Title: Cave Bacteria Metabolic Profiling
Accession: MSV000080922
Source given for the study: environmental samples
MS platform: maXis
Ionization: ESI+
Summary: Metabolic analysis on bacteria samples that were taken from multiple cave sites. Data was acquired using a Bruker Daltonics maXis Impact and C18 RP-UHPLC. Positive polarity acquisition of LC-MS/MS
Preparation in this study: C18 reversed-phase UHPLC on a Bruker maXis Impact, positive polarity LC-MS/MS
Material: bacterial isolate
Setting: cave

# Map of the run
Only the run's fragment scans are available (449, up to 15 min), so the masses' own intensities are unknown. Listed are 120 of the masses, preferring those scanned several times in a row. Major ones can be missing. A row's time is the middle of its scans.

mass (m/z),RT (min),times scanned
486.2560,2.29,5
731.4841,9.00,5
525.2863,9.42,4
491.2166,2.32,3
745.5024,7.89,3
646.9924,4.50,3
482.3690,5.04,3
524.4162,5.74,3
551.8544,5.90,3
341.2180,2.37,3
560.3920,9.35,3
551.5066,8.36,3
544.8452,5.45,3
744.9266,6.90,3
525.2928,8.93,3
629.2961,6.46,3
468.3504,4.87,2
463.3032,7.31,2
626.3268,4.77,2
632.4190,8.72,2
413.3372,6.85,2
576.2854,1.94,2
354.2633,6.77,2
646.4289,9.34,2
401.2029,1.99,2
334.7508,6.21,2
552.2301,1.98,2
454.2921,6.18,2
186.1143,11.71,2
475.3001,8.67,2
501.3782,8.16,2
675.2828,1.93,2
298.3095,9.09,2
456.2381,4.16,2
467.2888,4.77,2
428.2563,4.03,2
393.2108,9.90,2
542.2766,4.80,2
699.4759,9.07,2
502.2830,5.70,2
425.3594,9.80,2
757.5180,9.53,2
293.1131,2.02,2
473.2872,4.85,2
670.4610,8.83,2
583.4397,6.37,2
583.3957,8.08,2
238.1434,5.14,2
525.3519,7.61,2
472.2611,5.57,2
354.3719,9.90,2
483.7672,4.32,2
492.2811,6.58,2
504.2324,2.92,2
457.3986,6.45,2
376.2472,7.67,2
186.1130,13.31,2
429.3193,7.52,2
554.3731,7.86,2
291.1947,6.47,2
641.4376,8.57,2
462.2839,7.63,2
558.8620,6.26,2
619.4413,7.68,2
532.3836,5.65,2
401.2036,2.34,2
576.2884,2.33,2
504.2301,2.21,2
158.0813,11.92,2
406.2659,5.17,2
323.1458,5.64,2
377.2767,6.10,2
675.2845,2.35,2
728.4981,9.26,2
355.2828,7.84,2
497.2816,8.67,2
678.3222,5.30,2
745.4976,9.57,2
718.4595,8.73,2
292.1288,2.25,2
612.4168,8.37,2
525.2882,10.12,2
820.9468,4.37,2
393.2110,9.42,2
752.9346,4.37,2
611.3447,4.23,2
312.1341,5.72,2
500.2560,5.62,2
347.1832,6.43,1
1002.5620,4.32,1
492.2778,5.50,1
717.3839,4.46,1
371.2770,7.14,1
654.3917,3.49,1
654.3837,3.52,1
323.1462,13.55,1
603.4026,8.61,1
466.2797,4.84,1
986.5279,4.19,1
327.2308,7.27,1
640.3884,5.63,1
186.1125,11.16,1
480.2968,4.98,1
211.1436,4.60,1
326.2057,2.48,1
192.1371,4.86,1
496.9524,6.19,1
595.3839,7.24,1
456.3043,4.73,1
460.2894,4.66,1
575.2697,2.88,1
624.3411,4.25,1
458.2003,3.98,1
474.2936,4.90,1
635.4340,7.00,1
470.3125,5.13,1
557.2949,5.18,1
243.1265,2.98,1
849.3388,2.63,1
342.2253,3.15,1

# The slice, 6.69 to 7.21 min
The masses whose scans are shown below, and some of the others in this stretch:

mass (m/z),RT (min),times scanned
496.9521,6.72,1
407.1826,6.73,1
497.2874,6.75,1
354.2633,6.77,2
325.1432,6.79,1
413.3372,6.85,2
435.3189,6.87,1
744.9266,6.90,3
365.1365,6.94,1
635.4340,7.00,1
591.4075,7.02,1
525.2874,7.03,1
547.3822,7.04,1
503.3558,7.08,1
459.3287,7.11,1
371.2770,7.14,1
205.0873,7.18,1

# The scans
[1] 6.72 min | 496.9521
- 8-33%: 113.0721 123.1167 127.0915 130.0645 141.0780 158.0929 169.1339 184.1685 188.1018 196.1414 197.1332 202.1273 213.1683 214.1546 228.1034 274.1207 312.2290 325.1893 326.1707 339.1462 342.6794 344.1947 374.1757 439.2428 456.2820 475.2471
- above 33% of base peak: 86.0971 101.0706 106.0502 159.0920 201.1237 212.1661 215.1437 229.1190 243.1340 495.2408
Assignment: Fragments with one fitting formula: 113.0721 C5H9N2O+, 101.0706 C4H9N2O+, 86.0971 C5H12N+. No confident formula. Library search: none.

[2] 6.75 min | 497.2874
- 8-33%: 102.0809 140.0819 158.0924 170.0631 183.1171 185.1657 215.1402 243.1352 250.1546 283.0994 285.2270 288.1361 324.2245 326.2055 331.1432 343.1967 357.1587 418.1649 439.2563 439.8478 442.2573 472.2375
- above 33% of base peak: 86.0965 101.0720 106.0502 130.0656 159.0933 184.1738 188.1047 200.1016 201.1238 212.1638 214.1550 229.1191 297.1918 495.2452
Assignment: Fragments with one fitting formula: 101.0720 C4H9N2O+, 86.0965 C5H12N+. No confident formula. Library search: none.

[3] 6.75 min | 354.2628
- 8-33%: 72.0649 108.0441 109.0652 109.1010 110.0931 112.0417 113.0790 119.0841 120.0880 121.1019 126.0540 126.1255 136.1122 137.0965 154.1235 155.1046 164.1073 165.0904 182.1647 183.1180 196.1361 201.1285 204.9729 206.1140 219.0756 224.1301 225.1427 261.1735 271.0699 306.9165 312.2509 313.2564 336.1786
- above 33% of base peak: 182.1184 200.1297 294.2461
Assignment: Mass differences fit C2H2O to 312.2509. Best ion formula, uncertain: C20H36NO4+.

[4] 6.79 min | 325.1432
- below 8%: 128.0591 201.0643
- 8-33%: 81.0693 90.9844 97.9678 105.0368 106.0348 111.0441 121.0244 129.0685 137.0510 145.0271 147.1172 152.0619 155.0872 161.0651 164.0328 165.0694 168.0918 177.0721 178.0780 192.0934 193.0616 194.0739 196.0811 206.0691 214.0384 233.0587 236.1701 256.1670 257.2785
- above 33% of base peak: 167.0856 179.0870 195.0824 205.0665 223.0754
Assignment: Mass differences fit C6H10O4 to 179.0870. Ion C20H21O4+, likely [M+H]+ of C20H20O4; structure open.
Ranked candidates for C20H20O4 [M+H]+:
  diethyl (E)-2,3-diphenylbut-2-enedioate, CCOC(=O)C(=C(C(=O)OCC)c1ccccc1)c1ccccc1: 0.34
  not listed: 0.66

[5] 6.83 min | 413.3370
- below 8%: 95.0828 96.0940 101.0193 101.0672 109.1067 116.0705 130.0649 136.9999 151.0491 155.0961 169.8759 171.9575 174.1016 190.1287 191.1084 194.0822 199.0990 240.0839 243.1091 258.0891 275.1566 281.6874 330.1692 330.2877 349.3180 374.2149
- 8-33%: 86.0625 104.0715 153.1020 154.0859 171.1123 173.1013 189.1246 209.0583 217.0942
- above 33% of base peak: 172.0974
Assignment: Best ion formula, uncertain: C23H45N2O4+.
Ranked candidates:
  5-oxo-2-(pentadecanoylamino)-5-(propylamino)pentanoic acid, CCCCCCCCCCCCCCC(=O)NC(CCC(=O)NCCC)C(=O)O as [M+H]+: 0.38
  2-[[(Z)-octadec-9-enoyl]amino]-5-oxopentanoic acid, CCCCCCCCC=CCCCCCCCC(=O)NC(CCC=O)C(=O)O as [M+NH4]+: 0.03
  not listed: 0.59

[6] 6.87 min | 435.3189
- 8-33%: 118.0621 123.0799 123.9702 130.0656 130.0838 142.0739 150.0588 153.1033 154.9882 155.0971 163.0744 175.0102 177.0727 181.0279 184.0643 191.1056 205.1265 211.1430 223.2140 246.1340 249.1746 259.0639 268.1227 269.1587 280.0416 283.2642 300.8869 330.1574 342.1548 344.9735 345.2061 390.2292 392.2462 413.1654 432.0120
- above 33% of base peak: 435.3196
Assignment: Best ion formula, uncertain: C23H44N2NaO4+. Another ion of the same compound would help confirm this. Much of the strong signal is not assigned to this ion.

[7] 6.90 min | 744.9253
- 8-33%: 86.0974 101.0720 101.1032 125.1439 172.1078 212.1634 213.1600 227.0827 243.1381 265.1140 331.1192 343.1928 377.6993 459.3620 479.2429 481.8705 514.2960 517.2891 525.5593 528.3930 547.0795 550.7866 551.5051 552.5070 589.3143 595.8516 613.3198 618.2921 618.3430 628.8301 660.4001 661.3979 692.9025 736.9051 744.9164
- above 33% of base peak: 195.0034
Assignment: Fragments with one fitting formula: 101.0720 C4H9N2O+, 86.0974 C5H12N+. No confident formula. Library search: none.

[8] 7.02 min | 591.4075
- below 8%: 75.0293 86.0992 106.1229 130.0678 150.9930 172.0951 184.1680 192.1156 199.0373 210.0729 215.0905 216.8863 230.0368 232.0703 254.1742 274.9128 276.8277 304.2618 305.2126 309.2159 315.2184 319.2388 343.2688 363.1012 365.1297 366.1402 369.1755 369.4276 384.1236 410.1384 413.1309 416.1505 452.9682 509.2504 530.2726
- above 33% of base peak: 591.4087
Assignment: Best ion formula, uncertain: C29H60NaO10+. Another ion of the same compound would help confirm this.

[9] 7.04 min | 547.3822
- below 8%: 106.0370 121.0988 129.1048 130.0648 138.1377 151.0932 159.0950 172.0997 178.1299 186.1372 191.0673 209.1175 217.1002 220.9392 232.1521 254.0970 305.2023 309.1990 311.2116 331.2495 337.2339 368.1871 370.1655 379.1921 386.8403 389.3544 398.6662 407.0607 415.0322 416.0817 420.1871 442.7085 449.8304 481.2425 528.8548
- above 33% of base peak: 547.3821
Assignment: Best ion formula, uncertain: C27H56NaO9+. Another ion of the same compound would help confirm this.

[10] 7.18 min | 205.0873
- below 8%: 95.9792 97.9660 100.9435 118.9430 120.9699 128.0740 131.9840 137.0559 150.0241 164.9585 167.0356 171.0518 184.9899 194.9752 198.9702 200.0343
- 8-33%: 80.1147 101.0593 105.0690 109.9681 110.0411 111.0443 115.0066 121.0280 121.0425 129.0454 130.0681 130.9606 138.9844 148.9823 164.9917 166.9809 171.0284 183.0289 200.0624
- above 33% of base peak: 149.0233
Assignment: Mass differences fit C4H8 to 149.0233. Composition C12H13O3+; not identified further. This scan alone may not settle the call.

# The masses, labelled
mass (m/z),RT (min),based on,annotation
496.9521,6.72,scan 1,unlabelled
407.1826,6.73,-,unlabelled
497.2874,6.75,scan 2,unlabelled
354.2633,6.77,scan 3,tentatively C20H36NO4+
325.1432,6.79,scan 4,probably C20H20O4 [M+H]+
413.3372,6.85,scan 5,tentatively C23H45N2O4+
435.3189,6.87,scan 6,tentatively C23H44N2NaO4+ (the spectrum may be mixed)
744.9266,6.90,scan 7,unlabelled
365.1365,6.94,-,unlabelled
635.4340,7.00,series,"probably a PEG-type polymer or detergent, in a series 44.026 Da apart in neutral mass"
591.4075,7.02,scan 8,"tentatively C29H60NaO10+, in a PEG-type series, so probably a contaminant"
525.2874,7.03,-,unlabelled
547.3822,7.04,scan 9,"tentatively C27H56NaO9+, in a PEG-type series, so probably a contaminant"
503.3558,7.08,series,"probably a PEG-type polymer or detergent, in a series 44.026 Da apart in neutral mass"
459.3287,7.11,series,"probably a PEG-type polymer or detergent, in a series 44.026 Da apart in neutral mass"
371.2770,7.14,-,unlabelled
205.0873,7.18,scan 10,probably C12H13O3+